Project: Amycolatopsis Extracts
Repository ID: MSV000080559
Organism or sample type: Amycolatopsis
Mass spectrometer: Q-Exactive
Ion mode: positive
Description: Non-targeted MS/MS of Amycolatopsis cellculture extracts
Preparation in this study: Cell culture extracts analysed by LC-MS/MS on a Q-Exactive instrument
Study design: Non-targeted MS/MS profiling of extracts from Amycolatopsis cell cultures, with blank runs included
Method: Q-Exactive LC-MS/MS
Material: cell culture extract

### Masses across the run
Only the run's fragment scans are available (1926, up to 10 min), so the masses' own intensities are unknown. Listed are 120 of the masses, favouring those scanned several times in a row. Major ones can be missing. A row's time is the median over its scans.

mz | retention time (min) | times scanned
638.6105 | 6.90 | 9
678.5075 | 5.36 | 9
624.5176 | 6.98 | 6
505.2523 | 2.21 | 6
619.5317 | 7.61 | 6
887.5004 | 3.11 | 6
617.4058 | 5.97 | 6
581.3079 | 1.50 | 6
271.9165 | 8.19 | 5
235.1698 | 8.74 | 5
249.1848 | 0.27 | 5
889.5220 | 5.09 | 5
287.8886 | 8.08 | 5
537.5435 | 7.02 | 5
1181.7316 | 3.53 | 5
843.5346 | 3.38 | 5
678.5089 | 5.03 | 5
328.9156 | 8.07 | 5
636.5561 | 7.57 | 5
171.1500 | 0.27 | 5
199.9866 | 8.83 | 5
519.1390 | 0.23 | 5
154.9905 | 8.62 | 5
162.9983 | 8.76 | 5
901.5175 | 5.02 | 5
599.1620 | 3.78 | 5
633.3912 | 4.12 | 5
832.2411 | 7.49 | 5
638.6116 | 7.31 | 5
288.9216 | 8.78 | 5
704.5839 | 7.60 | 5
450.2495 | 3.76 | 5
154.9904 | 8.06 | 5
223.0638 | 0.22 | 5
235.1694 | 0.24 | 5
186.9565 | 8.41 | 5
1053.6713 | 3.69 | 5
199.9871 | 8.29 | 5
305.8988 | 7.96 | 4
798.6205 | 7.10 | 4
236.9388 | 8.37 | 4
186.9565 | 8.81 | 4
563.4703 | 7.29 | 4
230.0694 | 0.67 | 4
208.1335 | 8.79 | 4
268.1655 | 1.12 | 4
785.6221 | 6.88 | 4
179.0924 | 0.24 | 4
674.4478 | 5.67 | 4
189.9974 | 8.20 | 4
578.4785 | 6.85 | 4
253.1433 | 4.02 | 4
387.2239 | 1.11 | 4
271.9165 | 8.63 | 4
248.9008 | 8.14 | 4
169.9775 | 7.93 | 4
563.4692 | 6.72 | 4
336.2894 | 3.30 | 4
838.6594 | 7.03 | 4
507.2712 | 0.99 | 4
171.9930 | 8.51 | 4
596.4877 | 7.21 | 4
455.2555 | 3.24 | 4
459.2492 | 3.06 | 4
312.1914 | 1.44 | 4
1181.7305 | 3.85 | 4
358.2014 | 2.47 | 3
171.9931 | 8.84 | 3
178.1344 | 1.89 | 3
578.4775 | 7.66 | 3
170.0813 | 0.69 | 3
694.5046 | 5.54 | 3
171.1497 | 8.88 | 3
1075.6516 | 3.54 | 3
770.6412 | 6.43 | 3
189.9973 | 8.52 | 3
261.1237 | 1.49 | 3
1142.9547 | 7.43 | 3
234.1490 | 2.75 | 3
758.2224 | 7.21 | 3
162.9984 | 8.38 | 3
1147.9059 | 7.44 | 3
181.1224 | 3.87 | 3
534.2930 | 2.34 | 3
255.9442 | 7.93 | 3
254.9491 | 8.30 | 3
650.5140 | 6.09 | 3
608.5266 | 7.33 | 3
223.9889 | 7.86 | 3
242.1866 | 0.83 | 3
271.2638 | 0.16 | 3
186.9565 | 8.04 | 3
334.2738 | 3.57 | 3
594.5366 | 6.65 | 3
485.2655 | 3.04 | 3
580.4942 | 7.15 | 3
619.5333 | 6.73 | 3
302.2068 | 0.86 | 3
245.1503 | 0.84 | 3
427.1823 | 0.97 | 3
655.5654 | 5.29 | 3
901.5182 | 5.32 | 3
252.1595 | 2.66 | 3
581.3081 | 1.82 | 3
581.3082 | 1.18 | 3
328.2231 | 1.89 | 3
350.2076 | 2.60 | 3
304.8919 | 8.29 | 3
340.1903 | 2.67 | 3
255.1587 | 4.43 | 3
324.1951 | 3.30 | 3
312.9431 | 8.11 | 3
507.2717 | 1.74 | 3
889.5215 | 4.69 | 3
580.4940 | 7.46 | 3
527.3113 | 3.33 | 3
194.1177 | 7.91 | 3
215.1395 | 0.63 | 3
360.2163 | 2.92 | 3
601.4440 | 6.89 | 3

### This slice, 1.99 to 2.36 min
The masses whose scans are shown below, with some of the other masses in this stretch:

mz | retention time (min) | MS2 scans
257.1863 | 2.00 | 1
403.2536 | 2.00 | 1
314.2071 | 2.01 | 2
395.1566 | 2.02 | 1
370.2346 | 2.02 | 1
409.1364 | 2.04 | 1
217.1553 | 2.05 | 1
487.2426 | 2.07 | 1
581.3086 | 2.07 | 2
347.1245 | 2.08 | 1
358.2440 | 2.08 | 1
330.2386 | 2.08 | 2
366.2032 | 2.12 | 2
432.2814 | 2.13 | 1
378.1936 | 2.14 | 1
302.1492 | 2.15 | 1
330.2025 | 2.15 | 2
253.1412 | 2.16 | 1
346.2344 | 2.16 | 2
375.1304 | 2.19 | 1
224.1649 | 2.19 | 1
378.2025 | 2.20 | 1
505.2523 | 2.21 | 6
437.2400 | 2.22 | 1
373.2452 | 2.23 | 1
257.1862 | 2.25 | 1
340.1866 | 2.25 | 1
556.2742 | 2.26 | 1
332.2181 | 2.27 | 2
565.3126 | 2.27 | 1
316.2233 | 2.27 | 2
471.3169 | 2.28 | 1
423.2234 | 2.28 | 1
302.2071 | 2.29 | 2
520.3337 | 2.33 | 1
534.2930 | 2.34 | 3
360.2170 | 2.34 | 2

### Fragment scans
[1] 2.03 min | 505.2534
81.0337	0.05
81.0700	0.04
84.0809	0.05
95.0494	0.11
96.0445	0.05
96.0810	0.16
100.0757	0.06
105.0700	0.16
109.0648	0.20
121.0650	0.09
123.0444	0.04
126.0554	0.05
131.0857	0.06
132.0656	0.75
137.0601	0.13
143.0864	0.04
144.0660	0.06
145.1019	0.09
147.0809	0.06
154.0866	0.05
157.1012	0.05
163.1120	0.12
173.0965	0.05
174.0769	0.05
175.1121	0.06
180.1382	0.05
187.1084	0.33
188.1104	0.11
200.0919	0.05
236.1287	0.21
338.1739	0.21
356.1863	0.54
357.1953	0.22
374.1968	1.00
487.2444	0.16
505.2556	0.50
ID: Likely formula C26H36N2O8 ([M+H]+, ion C26H37N2O8+). Estimated probability 0.80. Class: Organooxygen compounds.
Assigned peaks: m/z 81.0337 C5H5O+; m/z 81.0700 C6H9+; m/z 84.0809 C5H10N+; m/z 95.0494 C6H7O+; m/z 96.0445 C5H6NO+; m/z 96.0810 C6H10N+; m/z 100.0757 C5H10NO+; m/z 105.0700 C8H9+; m/z 109.0648 C7H9O+; m/z 121.0650 C8H9O+; m/z 123.0444 C7H7O2+; m/z 126.0554 C6H8NO2+; m/z 131.0857 C10H11+; m/z 132.0656 C5H10NO3+; m/z 137.0601 C8H9O2+; m/z 143.0864 C11H11+; m/z 144.0660 C6H10NO3+; m/z 145.1019 C11H13+; m/z 147.0809 C10H11O+; m/z 154.0866 C8H12NO2+; m/z 157.1012 C12H13+; m/z 163.1120 C11H15O+; m/z 173.0965 C12H13O+; m/z 174.0769 C7H12NO4+; m/z 175.1121 C12H15O+; m/z 180.1382 C11H18NO+; m/z 187.1084 C8H15N2O3+; m/z 200.0919 C9H14NO4+; m/z 236.1287 C13H18NO3+; m/z 338.1739 C21H24NO3+; m/z 356.1863 C21H26NO4+; m/z 357.1953 C24H25N2O+; m/z 374.1968 C21H28NO5+; m/z 487.2444 C26H35N2O7+ loss of H2O; m/z 505.2556 C26H37N2O8+ precursor

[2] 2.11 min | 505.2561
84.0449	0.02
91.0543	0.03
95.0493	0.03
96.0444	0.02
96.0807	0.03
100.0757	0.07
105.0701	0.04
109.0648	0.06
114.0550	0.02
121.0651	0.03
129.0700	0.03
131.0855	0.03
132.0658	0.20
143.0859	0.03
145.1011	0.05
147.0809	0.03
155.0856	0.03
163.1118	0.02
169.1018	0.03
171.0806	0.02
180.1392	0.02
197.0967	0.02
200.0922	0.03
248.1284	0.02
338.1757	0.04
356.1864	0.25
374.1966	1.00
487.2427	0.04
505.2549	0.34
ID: Likely formula C26H36N2O8 ([M+H]+, ion C26H37N2O8+). Estimated probability 0.81. Class: Organooxygen compounds.
Assigned peaks: m/z 100.0757 C5H10NO+; m/z 109.0648 C7H9O+; m/z 132.0658 C5H10NO3+; m/z 145.1011 C11H13+; m/z 338.1757 C21H24NO3+; m/z 356.1864 C21H26NO4+; m/z 374.1966 C21H28NO5+; m/z 505.2549 C26H37N2O8+ precursor

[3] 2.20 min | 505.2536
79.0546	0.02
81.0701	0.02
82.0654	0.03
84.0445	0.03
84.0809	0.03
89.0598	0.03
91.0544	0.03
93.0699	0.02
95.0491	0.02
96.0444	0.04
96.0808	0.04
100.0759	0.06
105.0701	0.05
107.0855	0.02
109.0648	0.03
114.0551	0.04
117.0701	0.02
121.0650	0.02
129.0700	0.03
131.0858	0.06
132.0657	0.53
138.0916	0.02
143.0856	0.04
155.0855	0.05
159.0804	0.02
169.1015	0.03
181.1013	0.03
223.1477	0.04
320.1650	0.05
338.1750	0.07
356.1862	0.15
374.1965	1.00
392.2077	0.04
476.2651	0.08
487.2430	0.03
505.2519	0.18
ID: Likely formula C26H36N2O8 ([M+H]+, ion C26H37N2O8+). Estimated probability 0.81. Class: Organooxygen compounds.
Assigned peaks: m/z 96.0444 C5H6NO+; m/z 100.0759 C5H10NO+; m/z 105.0701 C8H9+; m/z 131.0858 C10H11+; m/z 132.0657 C5H10NO3+; m/z 143.0856 C11H11+; m/z 155.0855 C12H11+; m/z 338.1750 C21H24NO3+; m/z 356.1862 C21H26NO4+; m/z 374.1965 C21H28NO5+; m/z 392.2077 C21H30NO6+; m/z 505.2519 C26H37N2O8+ precursor

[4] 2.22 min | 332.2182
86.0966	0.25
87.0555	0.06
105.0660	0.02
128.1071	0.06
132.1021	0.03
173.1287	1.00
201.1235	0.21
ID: Likely formula C15H29N3O5 ([M+H]+, ion C15H30N3O5+). Estimated probability 1.00. Class: Carboxylic acids and derivatives.
Candidates for C15H29N3O5 [M+H]+, with the chance of each: Ser-Ile-Ile, CCC(C)C(NC(=O)C(NC(=O)C(N)CO)C(C)CC)C(=O)O (16%); Ser-Ile-Leu, CCC(C)C(NC(=O)C(N)CO)C(=O)NC(CC(C)C)C(=O)O (10%); Ser-Leu-Leu, CC(C)CC(NC(=O)C(CC(C)C)NC(=O)C(N)CO)C(=O)O (4%); Ser-Leu-Ile, CCC(C)C(NC(=O)C(CC(C)C)NC(=O)C(N)CO)C(=O)O (4%); not listed (66%)
Assigned peaks: m/z 86.0966 C5H12N+; m/z 87.0555 C3H7N2O+; m/z 128.1071 C7H14NO+; m/z 173.1287 C8H17N2O2+; m/z 201.1235 C9H17N2O3+

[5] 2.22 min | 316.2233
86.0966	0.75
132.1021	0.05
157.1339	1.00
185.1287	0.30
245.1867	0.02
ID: Likely formula C15H29N3O4 ([M+H]+, ion C15H30N3O4+). Estimated probability 1.00.
Candidates for C15H29N3O4 [M+H]+, with the chance of each: Ala-Ile-Ile, CCC(C)C(NC(=O)C(NC(=O)C(C)N)C(C)CC)C(=O)O (8%); Ala-Ile-Leu, CCC(C)C(NC(=O)C(C)N)C(=O)NC(CC(C)C)C(=O)O (6%); Ala-Leu-Ile, CCC(C)C(NC(=O)C(CC(C)C)NC(=O)C(C)N)C(=O)O (5%); Ala-Leu-Leu, CC(C)CC(NC(=O)C(CC(C)C)NC(=O)C(C)N)C(=O)O (3%); not listed (78%)
Assigned peaks: m/z 86.0966 C5H12N+; m/z 132.1021 C6H14NO2+; m/z 157.1339 C8H17N2O+; m/z 185.1287 C9H17N2O2+

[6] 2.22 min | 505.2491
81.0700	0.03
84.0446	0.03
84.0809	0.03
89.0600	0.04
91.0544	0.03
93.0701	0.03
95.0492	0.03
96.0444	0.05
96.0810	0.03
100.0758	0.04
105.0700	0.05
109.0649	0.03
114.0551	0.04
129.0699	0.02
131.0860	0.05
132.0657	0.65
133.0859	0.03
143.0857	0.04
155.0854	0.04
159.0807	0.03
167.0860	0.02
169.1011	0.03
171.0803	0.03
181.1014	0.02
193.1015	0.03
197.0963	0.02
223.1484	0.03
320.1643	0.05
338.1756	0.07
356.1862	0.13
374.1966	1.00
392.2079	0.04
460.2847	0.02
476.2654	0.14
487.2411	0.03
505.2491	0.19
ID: Fragments with one fitting formula: 132.0657 C5H10NO3+, 105.0700 C8H9+. Ranked ion formulas (unconfirmed): C25H37N4O5S+ 0.14.

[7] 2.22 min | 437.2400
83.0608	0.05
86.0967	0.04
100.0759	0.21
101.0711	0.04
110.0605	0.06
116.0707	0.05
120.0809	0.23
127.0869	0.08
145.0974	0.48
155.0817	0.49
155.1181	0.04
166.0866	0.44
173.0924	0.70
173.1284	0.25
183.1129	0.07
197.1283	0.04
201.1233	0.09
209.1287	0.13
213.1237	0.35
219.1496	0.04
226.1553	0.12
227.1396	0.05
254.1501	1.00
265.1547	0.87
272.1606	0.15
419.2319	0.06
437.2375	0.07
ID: Likely formula C21H32N4O6 ([M+H]+, ion C21H33N4O6+). Estimated probability 0.99.
Candidates for C21H32N4O6 [M+H]+, with the chance of each: CC(N)C(=O)NC(C(=O)NC(C(=O)NC(Cc1ccccc1)C(=O)O)C(C)C)C(C)O (in silico) (19%); not listed (81%)
Assigned peaks: m/z 83.0608 C4H7N2+; m/z 86.0967 C5H12N+; m/z 100.0759 C5H10NO+; m/z 110.0605 C6H8NO+; m/z 116.0707 C5H10NO2+; m/z 120.0809 C8H10N+; m/z 127.0869 C6H11N2O+; m/z 145.0974 C6H13N2O2+; m/z 155.0817 C7H11N2O2+; m/z 155.1181 C8H15N2O+; m/z 166.0866 C9H12NO2+; m/z 173.0924 C7H13N2O3+; m/z 173.1284 C8H17N2O2+; m/z 183.1129 C9H15N2O2+; m/z 201.1233 C9H17N2O3+; m/z 209.1287 C11H17N2O2+; m/z 213.1237 C10H17N2O3+; m/z 226.1553 C11H20N3O2+; m/z 227.1396 C11H19N2O3+; m/z 254.1501 C12H20N3O3+; m/z 265.1547 C14H21N2O3+; m/z 272.1606 C12H22N3O4+; m/z 419.2319 C21H31N4O5+ loss of H2O; m/z 437.2375 C21H33N4O6+ precursor

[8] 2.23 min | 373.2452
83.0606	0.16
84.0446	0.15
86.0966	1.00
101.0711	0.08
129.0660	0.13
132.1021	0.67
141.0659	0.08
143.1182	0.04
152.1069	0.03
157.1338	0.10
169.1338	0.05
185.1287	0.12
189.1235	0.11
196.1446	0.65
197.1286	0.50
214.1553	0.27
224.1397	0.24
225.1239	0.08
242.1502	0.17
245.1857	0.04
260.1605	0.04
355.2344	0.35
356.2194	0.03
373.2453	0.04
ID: Tentatively Gln-Leu-Ile, CCC(C)C(NC(=O)C(CC(C)C)NC(=O)C(N)CCC(N)=O)C(=O)O or a related isomer (C17H32N4O5, [M+H]+). Estimated probability 0.51. Class: Carboxylic acids and derivatives.
Assigned peaks: m/z 83.0606 C4H7N2+; m/z 84.0446 C4H6NO+; m/z 86.0966 C5H12N+; m/z 101.0711 C4H9N2O+; m/z 129.0660 C5H9N2O2+; m/z 132.1021 C6H14NO2+; m/z 141.0659 C6H9N2O2+; m/z 143.1182 C7H15N2O+; m/z 157.1338 C8H17N2O+; m/z 169.1338 C9H17N2O+; m/z 185.1287 C9H17N2O2+; m/z 189.1235 C8H17N2O3+; m/z 196.1446 C10H18N3O+; m/z 197.1286 C10H17N2O2+; m/z 214.1553 C10H20N3O2+; m/z 224.1397 C11H18N3O2+; m/z 225.1239 C11H17N2O3+; m/z 242.1502 C11H20N3O3+; m/z 355.2344 C17H31N4O4+ loss of H2O; m/z 373.2453 C17H33N4O5+ precursor

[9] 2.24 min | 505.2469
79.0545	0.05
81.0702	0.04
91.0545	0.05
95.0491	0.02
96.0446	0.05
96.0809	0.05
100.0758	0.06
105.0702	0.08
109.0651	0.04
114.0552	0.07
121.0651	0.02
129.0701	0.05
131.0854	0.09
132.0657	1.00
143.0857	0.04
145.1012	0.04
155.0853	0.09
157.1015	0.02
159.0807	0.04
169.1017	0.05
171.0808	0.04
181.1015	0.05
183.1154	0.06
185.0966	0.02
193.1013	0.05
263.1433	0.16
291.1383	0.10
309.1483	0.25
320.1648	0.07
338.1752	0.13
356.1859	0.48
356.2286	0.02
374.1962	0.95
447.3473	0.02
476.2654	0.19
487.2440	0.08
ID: Fragments with one fitting formula: 169.1017 C13H13+, 155.0853 C12H11+, 132.0657 C5H10NO3+, 131.0854 C10H11+, 129.0701 C10H9+, 114.0552 C5H8NO2+, 105.0702 C8H9+, 96.0446 C5H6NO+.

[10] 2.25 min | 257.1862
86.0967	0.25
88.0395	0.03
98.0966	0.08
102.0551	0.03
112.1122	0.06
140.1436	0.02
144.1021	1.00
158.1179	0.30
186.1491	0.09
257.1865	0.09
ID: Likely formula C13H24N2O3 ([M+H]+, ion C13H25N2O3+). Estimated probability 0.85. Class: Carboxylic acids and derivatives.
Assigned peaks: m/z 86.0967 C5H12N+; m/z 98.0966 C6H12N+; m/z 112.1122 C7H14N+; m/z 144.1021 C7H14NO2+; m/z 158.1179 C8H16NO2+ loss of C5H9NO; m/z 186.1491 C10H20NO2+ loss of C3H5NO; m/z 257.1865 C13H25N2O3+ precursor

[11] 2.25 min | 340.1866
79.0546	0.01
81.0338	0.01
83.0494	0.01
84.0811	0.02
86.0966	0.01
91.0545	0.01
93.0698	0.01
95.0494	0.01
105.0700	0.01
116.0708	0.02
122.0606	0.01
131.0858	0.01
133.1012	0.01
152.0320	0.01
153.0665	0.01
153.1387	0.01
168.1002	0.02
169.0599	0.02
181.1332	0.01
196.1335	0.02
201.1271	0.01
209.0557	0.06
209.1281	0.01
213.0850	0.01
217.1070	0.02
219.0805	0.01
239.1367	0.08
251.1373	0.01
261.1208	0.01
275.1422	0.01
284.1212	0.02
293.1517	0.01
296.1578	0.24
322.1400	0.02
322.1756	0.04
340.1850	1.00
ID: Ion formula C16H26N3O5+; adduct and structure open. A better scan would help confirm this.

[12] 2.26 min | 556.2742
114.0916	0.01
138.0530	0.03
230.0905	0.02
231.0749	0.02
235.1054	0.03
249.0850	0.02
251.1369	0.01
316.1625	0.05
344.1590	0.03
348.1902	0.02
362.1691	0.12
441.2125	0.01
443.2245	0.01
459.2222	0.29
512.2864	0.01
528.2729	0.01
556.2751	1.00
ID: Likely formula C26H39N5O7 ([M+Na]+, ion C26H39N5NaO7+). Estimated probability 1.00. Class: Polypeptides.
Candidates for C26H39N5O7 [M+Na]+, with the chance of each: CCC(C)C(NC(=O)C1CCCN1C(=O)C1CCC(=O)N1)C(=O)N1CCCC1C(=O)N1CCCC1C(=O)O (in silico) (9%); CC(C)CC(NC(=O)C1CCCN1C(=O)C1CCC(=O)N1)C(=O)N1CCCC1C(=O)N1CCCC1C(=O)O (in silico) (4%); not listed (87%)
Assigned peaks: m/z 138.0530 C5H9NNaO2+; m/z 230.0905 C10H13N3NaO2+; m/z 231.0749 C10H12N2NaO3+; m/z 249.0850 C10H14N2NaO4+; m/z 556.2751 C26H39N5NaO7+ precursor

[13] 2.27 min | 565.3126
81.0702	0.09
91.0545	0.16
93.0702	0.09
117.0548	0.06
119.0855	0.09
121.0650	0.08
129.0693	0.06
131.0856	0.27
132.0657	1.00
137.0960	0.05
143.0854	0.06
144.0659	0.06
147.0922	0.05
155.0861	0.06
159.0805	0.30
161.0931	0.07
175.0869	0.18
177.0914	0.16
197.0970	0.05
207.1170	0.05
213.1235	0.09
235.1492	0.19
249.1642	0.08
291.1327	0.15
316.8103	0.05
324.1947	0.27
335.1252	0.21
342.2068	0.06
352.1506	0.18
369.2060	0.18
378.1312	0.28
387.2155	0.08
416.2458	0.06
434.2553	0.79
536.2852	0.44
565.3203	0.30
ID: Fragments with one fitting formula: 155.0861 C12H11+, 147.0922 C9H11N2+, 144.0659 C6H10NO3+, 143.0854 C11H11+, 132.0657 C5H10NO3+, 131.0856 C10H11+, 129.0693 C10H9+, 119.0855 C9H11+, 117.0548 C5H9O3+, 93.0702 C7H9+, 91.0545 C7H7+, 81.0702 C6H9+. Ranked ion formulas (unconfirmed): C29H45N2O9+ 0.15.

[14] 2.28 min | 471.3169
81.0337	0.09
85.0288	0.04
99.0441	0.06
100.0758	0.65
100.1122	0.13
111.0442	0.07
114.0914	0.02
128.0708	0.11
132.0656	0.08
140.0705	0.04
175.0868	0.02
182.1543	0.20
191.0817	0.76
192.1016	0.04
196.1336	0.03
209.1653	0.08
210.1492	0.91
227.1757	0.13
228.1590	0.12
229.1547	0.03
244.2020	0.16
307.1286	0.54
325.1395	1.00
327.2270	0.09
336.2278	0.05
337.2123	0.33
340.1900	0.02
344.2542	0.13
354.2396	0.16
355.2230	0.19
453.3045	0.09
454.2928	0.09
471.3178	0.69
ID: Fragments with one fitting formula: 132.0656 C5H10NO3+, 100.1122 C6H14N+, 81.0337 C5H5O+. Ranked ion formulas (unconfirmed): C23H43N4O6+ 0.43.

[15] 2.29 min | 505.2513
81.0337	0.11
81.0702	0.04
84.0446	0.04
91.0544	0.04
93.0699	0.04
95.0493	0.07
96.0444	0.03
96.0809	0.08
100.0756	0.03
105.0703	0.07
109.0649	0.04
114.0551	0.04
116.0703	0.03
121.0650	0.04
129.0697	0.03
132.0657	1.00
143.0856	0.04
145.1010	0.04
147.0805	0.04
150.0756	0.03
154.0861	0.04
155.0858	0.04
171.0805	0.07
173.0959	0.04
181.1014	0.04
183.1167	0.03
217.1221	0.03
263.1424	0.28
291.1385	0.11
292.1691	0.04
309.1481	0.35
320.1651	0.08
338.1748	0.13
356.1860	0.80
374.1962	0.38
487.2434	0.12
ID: Fragments with one fitting formula: 132.0657 C5H10NO3+, 105.0703 C8H9+, 96.0809 C6H10N+, 81.0337 C5H5O+. Ranked ion formulas (unconfirmed): C21H37N4O10+ 0.17.

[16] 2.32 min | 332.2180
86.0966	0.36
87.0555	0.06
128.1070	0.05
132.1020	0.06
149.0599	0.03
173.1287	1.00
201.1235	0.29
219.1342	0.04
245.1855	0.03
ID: Likely formula C15H29N3O5 ([M+H]+, ion C15H30N3O5+). Estimated probability 0.99. Class: Carboxylic acids and derivatives.
Candidates for C15H29N3O5 [M+H]+, with the chance of each: Ser-Ile-Ile, CCC(C)C(NC(=O)C(NC(=O)C(N)CO)C(C)CC)C(=O)O (16%); Ser-Ile-Leu, CCC(C)C(NC(=O)C(N)CO)C(=O)NC(CC(C)C)C(=O)O (10%); Ser-Leu-Leu, CC(C)CC(NC(=O)C(CC(C)C)NC(=O)C(N)CO)C(=O)O (4%); Ser-Leu-Ile, CCC(C)C(NC(=O)C(CC(C)C)NC(=O)C(N)CO)C(=O)O (4%); not listed (66%)
Assigned peaks: m/z 86.0966 C5H12N+; m/z 87.0555 C3H7N2O+; m/z 128.1070 C7H14NO+; m/z 132.1020 C6H14NO2+; m/z 173.1287 C8H17N2O2+; m/z 201.1235 C9H17N2O3+; m/z 219.1342 C9H19N2O4+

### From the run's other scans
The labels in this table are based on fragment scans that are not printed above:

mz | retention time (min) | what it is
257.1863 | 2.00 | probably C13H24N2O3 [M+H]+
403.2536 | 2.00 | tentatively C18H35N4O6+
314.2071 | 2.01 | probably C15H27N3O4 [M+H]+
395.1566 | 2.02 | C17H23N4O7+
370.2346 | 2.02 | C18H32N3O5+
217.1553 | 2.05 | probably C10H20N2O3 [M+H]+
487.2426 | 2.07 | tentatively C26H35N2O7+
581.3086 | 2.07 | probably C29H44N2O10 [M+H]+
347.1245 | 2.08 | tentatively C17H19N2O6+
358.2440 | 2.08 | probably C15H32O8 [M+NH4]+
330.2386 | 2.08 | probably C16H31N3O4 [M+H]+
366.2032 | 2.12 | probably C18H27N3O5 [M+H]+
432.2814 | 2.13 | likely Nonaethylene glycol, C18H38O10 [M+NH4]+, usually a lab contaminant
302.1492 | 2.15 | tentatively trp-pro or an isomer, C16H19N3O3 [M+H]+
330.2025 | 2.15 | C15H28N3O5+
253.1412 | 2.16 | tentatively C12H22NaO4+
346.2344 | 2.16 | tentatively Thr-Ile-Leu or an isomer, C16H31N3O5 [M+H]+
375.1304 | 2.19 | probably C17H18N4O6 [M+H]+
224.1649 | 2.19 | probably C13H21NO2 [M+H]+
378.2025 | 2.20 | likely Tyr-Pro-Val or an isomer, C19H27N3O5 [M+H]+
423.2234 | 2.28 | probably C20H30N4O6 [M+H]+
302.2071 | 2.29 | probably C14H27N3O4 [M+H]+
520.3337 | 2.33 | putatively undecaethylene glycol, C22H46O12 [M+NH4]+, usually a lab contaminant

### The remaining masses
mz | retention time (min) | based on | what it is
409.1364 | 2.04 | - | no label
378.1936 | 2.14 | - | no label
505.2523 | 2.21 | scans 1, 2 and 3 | probably C26H36N2O8 [M+H]+
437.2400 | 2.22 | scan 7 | probably C21H32N4O6 [M+H]+
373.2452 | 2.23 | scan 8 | tentatively Gln-Leu-Ile or an isomer, C17H32N4O5 [M+H]+
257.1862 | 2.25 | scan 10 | probably C13H24N2O3 [M+H]+
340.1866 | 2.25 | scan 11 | probably C16H26N3O5+
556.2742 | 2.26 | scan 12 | probably C26H39N5O7 [M+Na]+
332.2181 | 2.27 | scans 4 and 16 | probably C15H29N3O5 [M+H]+
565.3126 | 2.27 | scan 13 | no label
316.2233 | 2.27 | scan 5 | probably C15H29N3O4 [M+H]+
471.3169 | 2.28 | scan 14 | no label
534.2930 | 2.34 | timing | probably [M+H]+ of the molecule that gives 556.2742 (C26H39N5O7)
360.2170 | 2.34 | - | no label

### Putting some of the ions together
- At 2.26 min, 2 masses probably come from one molecule, C26H39N5O7: 556.2742 [M+Na]+ and 534.2930 [M+H]+.